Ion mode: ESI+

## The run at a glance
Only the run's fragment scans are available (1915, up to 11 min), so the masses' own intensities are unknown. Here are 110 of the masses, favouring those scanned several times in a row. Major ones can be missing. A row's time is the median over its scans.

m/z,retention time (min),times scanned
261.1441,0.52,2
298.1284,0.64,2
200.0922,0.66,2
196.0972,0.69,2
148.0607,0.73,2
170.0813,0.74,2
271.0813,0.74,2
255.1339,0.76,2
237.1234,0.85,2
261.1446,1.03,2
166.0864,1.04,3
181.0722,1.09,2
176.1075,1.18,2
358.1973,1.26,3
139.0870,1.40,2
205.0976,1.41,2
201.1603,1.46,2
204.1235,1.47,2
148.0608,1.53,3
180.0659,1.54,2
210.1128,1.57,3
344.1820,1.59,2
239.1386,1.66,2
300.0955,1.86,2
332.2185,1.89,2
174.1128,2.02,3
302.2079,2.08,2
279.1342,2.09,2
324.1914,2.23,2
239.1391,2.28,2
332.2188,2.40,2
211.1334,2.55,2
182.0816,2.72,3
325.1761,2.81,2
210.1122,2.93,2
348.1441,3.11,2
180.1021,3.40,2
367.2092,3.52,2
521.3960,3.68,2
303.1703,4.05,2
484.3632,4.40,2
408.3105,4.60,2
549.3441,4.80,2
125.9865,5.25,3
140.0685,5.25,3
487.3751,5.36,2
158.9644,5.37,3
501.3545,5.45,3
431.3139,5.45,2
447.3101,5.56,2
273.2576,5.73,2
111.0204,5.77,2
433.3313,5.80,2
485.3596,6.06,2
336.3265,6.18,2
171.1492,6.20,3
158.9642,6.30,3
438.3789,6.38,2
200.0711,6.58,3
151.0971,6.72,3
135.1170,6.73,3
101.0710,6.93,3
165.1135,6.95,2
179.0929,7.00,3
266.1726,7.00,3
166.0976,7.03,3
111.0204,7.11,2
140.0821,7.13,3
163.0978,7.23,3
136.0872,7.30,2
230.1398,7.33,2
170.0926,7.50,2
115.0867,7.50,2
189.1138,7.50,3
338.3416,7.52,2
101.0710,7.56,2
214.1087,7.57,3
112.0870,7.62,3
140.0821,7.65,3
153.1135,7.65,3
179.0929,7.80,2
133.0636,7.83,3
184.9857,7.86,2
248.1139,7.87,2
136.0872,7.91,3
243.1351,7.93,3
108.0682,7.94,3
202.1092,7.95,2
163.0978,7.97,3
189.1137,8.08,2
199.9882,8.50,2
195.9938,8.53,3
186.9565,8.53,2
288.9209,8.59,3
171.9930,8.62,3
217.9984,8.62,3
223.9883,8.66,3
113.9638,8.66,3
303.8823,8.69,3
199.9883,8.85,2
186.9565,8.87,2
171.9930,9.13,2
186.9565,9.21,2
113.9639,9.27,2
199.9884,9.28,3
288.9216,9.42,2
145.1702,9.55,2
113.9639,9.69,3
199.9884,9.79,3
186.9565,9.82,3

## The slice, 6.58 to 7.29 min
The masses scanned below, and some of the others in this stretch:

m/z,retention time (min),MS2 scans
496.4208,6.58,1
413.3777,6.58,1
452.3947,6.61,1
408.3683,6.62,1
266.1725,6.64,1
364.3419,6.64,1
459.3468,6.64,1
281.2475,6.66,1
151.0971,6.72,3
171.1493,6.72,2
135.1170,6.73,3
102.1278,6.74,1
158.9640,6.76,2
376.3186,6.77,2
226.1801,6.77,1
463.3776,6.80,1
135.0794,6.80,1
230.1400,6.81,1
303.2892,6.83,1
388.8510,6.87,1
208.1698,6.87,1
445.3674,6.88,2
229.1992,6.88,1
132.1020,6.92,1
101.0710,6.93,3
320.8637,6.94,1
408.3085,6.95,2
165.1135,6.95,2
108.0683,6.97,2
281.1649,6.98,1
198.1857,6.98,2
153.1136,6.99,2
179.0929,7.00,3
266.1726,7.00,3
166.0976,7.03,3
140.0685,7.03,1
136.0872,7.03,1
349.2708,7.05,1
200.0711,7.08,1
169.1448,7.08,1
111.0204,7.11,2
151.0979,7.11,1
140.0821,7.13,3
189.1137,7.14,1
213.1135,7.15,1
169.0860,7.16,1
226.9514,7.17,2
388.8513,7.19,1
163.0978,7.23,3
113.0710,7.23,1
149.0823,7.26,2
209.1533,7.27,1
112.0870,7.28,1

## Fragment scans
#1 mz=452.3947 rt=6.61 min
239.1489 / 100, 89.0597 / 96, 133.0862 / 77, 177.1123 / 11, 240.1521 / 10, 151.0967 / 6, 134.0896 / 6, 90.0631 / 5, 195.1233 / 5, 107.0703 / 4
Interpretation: [M+NH4]+ of C24H50O6; probably CCCCCCCCCCCCCCOCCOCCOCCOCCOCCO or a near isomer. Likely class: Organooxygen compounds.
Peak assignments:
151.0967 = C6H15O4+
195.1233 = C8H19O5+
239.1489 = C10H23O6+

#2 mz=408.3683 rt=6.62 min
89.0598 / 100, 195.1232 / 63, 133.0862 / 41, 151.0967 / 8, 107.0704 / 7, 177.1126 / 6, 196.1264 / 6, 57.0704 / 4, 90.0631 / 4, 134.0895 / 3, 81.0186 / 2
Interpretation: Tentatively 2-[2-[2-(2-tetradecoxyethoxy)ethoxy]ethoxy]ethanol, CCCCCCCCCCCCCCOCCOCCOCCOCCO or a related isomer (C22H46O5, [M+NH4]+). Likely class: Organooxygen compounds.
Peak assignments:
57.0704 = C4H9+
107.0704 = C4H11O3+
151.0967 = C6H15O4+
195.1232 = C8H19O5+

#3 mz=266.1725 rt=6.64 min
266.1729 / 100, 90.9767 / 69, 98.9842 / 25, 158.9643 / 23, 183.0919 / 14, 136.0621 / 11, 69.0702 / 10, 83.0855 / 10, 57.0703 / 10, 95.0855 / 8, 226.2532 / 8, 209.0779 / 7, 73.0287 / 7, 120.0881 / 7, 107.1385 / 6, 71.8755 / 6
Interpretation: Composition C13H25NNaO3+; not identified further. This ion alone may not settle the call.

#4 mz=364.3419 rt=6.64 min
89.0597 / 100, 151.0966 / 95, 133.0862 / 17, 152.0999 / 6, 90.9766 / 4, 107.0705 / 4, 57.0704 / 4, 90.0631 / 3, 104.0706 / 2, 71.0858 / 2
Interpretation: Tentatively 2-[2-(2-tetradecoxyethoxy)ethoxy]ethanol, CCCCCCCCCCCCCCOCCOCCOCCO or a related isomer (C20H42O4, [M+NH4]+). Likely class: Organooxygen compounds.
Peak assignments:
107.0705 = C4H11O3+
151.0966 = C6H15O4+

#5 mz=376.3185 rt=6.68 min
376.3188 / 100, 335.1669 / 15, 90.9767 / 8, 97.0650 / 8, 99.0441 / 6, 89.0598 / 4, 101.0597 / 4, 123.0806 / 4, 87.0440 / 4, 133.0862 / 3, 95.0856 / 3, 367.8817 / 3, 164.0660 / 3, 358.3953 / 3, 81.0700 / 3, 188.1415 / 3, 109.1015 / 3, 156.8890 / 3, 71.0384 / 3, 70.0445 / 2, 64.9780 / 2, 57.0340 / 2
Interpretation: Tentative composition C22H43NNaO2+. This ion alone may not settle the call.
Peak assignments:
57.0340 = C3H5O+
81.0700 = C6H9+
87.0440 = C4H7O2+
95.0856 = C7H11+
97.0650 = C6H9O+
99.0441 = C5H7O2+
101.0597 = C5H9O2+
109.1015 = C8H13+
123.0806 = C8H11O+
188.1415 = C11H19NNa+ (loss of C11H24O2)
376.3188 = precursor

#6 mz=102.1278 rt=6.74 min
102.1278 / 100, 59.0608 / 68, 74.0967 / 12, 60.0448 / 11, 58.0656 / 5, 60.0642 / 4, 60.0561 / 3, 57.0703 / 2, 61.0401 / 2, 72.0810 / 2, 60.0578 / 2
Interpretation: Composition C6H16N+; not identified further.

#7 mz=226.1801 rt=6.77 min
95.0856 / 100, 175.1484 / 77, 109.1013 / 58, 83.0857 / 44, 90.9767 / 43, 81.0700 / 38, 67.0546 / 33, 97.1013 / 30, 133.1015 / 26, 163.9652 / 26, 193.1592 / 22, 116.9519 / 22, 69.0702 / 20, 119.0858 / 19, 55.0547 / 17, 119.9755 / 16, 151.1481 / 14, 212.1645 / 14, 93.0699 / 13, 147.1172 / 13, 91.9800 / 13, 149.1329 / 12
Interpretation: Tentative composition C13H24NO2+.
Peak assignments:
55.0547 = C4H7+ (loss of C9H17NO2)
67.0546 = C5H7+ (loss of C8H17NO2)
69.0702 = C5H9+ (loss of C8H15NO2)
81.0700 = C6H9+ (loss of C7H15NO2)
83.0857 = C6H11+ (loss of C7H13NO2)
93.0699 = C7H9+ (loss of C6H15NO2)
95.0856 = C7H11+ (loss of C6H13NO2)
97.1013 = C7H13+ (loss of C6H11NO2)
109.1013 = C8H13+ (loss of C5H11NO2)
119.0858 = C9H11+
133.1015 = C10H13+
147.1172 = C11H15+
149.1329 = C11H17+ (loss of C2H7NO2)
151.1481 = C11H19+ (loss of C2H5NO2)
212.1645 = C12H22NO2+ (loss of CH2)

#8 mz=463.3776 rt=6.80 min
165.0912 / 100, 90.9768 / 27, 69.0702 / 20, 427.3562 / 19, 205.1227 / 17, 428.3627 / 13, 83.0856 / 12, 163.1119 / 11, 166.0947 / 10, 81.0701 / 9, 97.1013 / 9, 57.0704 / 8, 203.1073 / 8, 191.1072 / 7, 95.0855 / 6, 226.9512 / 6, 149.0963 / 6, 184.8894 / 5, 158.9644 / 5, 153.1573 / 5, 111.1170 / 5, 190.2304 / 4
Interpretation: Tentatively Cc1c(C)c2c(c(C)c1O)CCC(C)(CCCC(C)CCCC(C)(O)CCCC(C)(C)O)O2 or a related isomer (C29H50O4, [M+H]+). Likely class: Prenol lipids.
Peak assignments:
57.0704 = C4H9+
69.0702 = C5H9+
81.0701 = C6H9+
83.0856 = C6H11+
95.0855 = C7H11+
97.1013 = C7H13+
111.1170 = C8H15+
149.0963 = C10H13O+
163.1119 = C11H15O+
165.0912 = C10H13O2+
191.1072 = C12H15O2+
203.1073 = C13H15O2+
205.1227 = C13H17O2+
427.3562 = C29H47O2+ (loss of 2 H2O)
Candidates for C29H50O4 [M+H]+, with the chance of each:
Cc1c(C)c2c(c(C)c1O)CCC(C)(CCCC(C)CCCC(C)(O)CCCC(C)(C)O)O2: 0.39
Cc1c(C)c2c(c(C)c1O)CCC(C)(CCCC(C)CC(O)CC(C)CCCC(C)(C)O)O2: 0.06
something else: 0.55

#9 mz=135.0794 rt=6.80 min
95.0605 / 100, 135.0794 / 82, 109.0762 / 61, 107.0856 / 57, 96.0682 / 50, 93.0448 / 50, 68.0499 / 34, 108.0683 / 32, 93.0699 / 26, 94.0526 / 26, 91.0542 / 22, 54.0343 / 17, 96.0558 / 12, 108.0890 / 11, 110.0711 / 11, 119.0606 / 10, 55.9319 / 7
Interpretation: Losses from the precursor: HCN to 108.0683, CO to 107.0856, C2H2O to 93.0699. Fragments with one fitting formula: 119.0606 C7H7N2+, 107.0856 C8H11+, 96.0558 C4H6N3+, 95.0605 C5H7N2+, 93.0699 C7H9+, 93.0448 C5H5N2+, 91.0542 C7H7+, 68.0499 C4H6N+. Often a marker: 91.0542 (benzyl or tropylium); isomers are possible. Formula: undetermined. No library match.

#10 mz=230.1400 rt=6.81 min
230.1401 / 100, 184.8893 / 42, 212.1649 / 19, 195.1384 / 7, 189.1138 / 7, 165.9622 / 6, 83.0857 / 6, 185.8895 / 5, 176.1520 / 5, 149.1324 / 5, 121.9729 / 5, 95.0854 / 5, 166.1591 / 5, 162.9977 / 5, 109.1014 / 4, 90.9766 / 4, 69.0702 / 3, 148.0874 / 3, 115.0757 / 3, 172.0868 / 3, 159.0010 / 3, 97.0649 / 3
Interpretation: Tentative composition C12H16N5+. The call may need more than this one scan.

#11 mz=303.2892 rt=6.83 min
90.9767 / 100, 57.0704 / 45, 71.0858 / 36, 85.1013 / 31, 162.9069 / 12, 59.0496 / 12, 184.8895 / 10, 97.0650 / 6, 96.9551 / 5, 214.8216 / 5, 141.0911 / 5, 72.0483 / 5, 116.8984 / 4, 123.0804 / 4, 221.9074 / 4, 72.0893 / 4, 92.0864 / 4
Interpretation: Composition C18H39O3+; not identified further.
Peak assignments:
57.0704 = C4H9+
59.0496 = C3H7O+
71.0858 = C5H11+
85.1013 = C6H13+
97.0650 = C6H9O+

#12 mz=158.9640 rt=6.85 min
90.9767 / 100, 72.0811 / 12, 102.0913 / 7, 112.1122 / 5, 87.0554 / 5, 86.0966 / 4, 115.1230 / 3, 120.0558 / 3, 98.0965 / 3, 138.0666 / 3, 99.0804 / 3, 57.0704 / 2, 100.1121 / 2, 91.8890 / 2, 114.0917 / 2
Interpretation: Formula: undetermined. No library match.

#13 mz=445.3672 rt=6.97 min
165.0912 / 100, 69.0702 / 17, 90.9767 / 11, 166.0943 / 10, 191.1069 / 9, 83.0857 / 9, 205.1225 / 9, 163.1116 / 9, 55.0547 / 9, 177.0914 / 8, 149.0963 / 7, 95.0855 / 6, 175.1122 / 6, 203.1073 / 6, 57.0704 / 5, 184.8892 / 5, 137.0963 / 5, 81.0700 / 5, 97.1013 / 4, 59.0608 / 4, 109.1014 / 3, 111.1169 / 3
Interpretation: Ion C29H49O3+, likely [M+H]+ of C29H48O3; structure open. Likely class: Prenol lipids.
Peak assignments:
55.0547 = C4H7+
57.0704 = C4H9+
69.0702 = C5H9+
81.0700 = C6H9+
83.0857 = C6H11+
95.0855 = C7H11+
97.1013 = C7H13+
137.0963 = C9H13O+
149.0963 = C10H13O+
163.1116 = C11H15O+
165.0912 = C10H13O2+
175.1122 = C12H15O+
177.0914 = C11H13O2+
191.1069 = C12H15O2+
203.1073 = C13H15O2+
205.1225 = C13H17O2+
Candidates for C29H48O3 [M+H]+, with the chance of each:
Cc1c(C)c2c(c(C)c1O)CC(=O)C(C)(CCCC(C)CCCC(C)CCCC(C)C)O2: 0.13
Cc1c(C)c2c(c(C)c1O)CCC(C)(CCCC(C)CCCC(C)CCCC1(C)CO1)O2 (in silico): 0.03
something else: 0.84

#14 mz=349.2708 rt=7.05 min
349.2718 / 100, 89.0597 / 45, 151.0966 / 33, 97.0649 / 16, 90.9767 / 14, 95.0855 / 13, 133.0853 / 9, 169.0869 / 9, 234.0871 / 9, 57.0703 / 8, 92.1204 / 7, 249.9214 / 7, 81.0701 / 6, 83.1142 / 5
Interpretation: Ion C20H38NaO3+, likely [M+Na]+ of C20H38O3; structure open. This ion alone may not settle the call.
Peak assignments:
57.0703 = C4H9+
81.0701 = C6H9+
95.0855 = C7H11+
97.0649 = C6H9O+
349.2718 = precursor

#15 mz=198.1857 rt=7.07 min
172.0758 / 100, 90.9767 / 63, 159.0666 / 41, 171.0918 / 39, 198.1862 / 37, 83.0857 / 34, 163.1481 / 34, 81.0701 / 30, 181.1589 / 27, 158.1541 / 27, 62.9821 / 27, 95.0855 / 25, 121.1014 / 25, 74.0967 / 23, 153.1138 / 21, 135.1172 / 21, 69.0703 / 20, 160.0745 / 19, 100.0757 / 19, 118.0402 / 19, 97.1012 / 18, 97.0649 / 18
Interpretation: Ion C12H24NO+, likely [M+H]+ of C12H23NO; structure open. This scan alone may not settle the call.
Peak assignments:
69.0703 = C5H9+ (loss of C7H15NO)
74.0967 = C4H12N+ (loss of C8H12O)
81.0701 = C6H9+ (loss of C6H15NO)
83.0857 = C6H11+ (loss of C6H13NO)
95.0855 = C7H11+ (loss of C5H13NO)
97.0649 = C6H9O+ (loss of C6H15N)
97.1012 = C7H13+ (loss of C5H11NO)
100.0757 = C5H10NO+ (loss of C7H14)
121.1014 = C9H13+
135.1172 = C10H15+
158.1541 = C9H20NO+ (loss of C3H4)
163.1481 = C12H19+ (loss of H2O + NH3)
181.1589 = C12H21O+ (loss of NH3)
198.1862 = precursor

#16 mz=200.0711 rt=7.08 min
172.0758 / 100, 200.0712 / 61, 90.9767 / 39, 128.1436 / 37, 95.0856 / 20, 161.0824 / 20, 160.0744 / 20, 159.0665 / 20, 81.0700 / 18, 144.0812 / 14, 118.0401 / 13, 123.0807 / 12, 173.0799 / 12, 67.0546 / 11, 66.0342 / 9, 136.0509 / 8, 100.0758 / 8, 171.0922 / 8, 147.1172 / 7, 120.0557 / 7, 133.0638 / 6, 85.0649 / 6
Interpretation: Tentative composition C12H10NO2+. The call may need more than this one scan.

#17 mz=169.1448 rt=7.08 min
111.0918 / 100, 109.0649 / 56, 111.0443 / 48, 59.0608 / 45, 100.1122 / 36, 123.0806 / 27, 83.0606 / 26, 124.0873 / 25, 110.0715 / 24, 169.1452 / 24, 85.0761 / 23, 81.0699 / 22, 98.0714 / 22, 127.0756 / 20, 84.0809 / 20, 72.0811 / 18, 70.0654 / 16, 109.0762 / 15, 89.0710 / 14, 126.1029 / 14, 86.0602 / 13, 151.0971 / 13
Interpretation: Ion C8H17N4+, likely [M+H]+ of C8H16N4; structure open.
Peak assignments:
59.0608 = C2H7N2+ (loss of C6H10N2)
70.0654 = C4H8N+ (loss of C4H9N3)
72.0811 = C4H10N+ (loss of C4H7N3)
81.0699 = C6H9+ (loss of C2H8N4)
83.0606 = C4H7N2+ (loss of C4H10N2)
84.0809 = C5H10N+ (loss of C3H7N3)
85.0761 = C4H9N2+ (loss of C4H8N2)
98.0714 = C4H8N3+ (loss of C4H9N)
100.1122 = C6H14N+ (loss of C2H3N3)
109.0762 = C6H9N2+ (loss of C2H8N2)
110.0715 = C5H8N3+ (loss of C3H9N)
111.0918 = C6H11N2+ (loss of C2H6N2)
124.0873 = C6H10N3+ (loss of C2H7N)
126.1029 = C6H12N3+ (loss of C2H5N)
169.1452 = precursor

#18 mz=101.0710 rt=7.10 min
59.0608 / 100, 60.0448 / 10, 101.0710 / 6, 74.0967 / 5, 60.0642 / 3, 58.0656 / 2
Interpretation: Ion C4H9N2O+, likely [M+H]+ of C4H8N2O; structure open.
Peak assignments:
59.0608 = C2H7N2+ (loss of C2H2O)
60.0448 = C2H6NO+ (loss of C2H3N)
101.0710 = precursor
Candidates for C4H8N2O [M+H]+, with the chance of each:
N-(1-aminoethenyl)acetamide, C=C(N)NC(C)=O: 0.19
N-(methyliminomethyl)acetamide, CN=CNC(C)=O: 0.07
something else: 0.74

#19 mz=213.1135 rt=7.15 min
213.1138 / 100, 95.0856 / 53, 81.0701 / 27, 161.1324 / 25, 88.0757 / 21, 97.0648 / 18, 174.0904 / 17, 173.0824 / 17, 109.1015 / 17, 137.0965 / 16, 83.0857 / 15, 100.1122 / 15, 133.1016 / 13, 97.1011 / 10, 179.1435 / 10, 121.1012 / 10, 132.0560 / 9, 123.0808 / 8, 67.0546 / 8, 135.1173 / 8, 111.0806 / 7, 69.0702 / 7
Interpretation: Losses from the precursor: C5H8O4 to 81.0701, C6H10O4 to 67.0546. Fragments with one fitting formula: 173.0824 C9H9N4+, 137.0965 C9H13O+, 135.1173 C10H15+, 133.1016 C10H13+, 132.0560 C7H6N3+, 123.0808 C8H11O+, 121.1012 C9H13+, 111.0806 C7H11O+, 109.1015 C8H13+, 100.1122 C6H14N+, 97.1011 C7H13+, 97.0648 C6H9O+, 95.0856 C7H11+, 83.0857 C6H11+, 81.0701 C6H9+, 69.0702 C5H9+, 67.0546 C5H7+. Formula: undetermined. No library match.

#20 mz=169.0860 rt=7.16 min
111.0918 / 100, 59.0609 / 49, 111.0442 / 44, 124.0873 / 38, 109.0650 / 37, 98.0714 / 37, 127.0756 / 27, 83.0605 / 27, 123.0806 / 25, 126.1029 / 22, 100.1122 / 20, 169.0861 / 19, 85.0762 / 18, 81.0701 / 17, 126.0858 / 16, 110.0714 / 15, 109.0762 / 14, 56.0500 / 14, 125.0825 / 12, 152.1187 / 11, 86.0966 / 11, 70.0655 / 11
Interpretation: Losses from the precursor: C2H2O to 127.0756, CH2O2 to 123.0806, C2H4O2 to 109.0650. Fragments with one fitting formula: 127.0756 C7H11O2+, 124.0873 C6H10N3+, 123.0806 C8H11O+, 111.0918 C6H11N2+, 111.0442 C6H7O2+, 110.0714 C5H8N3+, 109.0762 C6H9N2+, 109.0650 C7H9O+, 98.0714 C4H8N3+, 81.0701 C6H9+, 59.0609 C2H7N2+. Often a marker: 110.0714 (histidine immonium); isomers are possible. Formula: undetermined. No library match.

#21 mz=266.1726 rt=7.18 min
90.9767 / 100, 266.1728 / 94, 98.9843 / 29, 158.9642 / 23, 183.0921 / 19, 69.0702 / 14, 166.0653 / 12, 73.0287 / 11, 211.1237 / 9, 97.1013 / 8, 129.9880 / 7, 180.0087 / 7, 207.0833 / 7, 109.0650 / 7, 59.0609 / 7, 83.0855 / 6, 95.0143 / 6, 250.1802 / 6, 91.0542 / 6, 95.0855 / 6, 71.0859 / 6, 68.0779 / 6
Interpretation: Tentative composition C13H25NNaO3+. This ion alone may not settle the call. Much of the strong signal is not assigned to this ion.

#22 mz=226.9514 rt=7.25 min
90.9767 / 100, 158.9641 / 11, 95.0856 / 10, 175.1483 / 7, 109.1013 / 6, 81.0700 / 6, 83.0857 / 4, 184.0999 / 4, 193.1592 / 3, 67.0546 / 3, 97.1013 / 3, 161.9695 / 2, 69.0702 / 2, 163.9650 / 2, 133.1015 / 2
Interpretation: Reads as salt cluster ion.

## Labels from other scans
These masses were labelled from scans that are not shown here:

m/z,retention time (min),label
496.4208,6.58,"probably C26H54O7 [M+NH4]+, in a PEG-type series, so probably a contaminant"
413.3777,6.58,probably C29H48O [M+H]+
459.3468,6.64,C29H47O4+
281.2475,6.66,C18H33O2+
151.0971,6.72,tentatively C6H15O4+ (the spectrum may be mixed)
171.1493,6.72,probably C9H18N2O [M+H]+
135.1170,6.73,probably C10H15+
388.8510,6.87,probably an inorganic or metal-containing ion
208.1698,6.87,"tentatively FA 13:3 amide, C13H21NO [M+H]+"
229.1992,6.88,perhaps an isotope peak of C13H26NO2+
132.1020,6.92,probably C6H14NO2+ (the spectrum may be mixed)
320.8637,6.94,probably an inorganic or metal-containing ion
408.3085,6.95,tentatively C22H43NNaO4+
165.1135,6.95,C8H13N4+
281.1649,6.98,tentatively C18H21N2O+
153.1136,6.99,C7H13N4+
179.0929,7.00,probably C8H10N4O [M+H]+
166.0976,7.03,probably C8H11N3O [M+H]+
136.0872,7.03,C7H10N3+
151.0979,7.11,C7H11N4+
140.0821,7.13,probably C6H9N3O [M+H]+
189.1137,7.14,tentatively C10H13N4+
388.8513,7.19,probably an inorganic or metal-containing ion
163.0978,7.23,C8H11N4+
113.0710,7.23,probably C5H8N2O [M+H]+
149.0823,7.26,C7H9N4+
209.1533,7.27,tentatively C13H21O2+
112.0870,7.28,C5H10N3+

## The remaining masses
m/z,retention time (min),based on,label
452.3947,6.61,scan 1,"likely CCCCCCCCCCCCCCOCCOCCOCCOCCOCCO or an isomer, C24H50O6 [M+NH4]+, usually a lab contaminant"
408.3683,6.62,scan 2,"tentatively 2-[2-[2-(2-tetradecoxyethoxy)ethoxy]ethoxy]ethanol or an isomer, C22H46O5 [M+NH4]+, usually a lab contaminant"
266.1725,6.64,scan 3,probably C13H25NNaO3+
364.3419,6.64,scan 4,"tentatively 2-[2-(2-tetradecoxyethoxy)ethoxy]ethanol or an isomer, C20H42O4 [M+NH4]+, usually a lab contaminant"
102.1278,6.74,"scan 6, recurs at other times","probably C6H16N+ (perhaps background, or a peak's tail)"
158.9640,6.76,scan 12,unassigned
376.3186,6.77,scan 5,tentatively C22H43NNaO2+
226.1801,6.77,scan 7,tentatively C13H24NO2+
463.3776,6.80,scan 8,"tentatively Cc1c(C)c2c(c(C)c1O)CCC(C)(CCCC(C)CCCC(C)(O)CCCC(C)(C)O)O2 or an isomer, C29H50O4 [M+H]+"
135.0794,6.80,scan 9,unassigned
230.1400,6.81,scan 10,tentatively C12H16N5+
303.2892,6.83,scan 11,C18H39O3+
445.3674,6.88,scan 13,probably C29H48O3 [M+H]+
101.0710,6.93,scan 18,probably C4H8N2O [M+H]+
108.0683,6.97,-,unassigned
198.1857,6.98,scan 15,probably C12H23NO [M+H]+
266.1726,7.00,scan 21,tentatively C13H25NNaO3+ (the spectrum may be mixed)
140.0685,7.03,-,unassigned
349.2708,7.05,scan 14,probably C20H38O3 [M+Na]+
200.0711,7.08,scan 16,tentatively C12H10NO2+
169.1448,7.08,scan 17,probably C8H16N4 [M+H]+
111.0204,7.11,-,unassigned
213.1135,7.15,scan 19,unassigned
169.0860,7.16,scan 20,unassigned
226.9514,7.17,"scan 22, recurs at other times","probably a salt cluster ion (perhaps background, or a peak's tail)"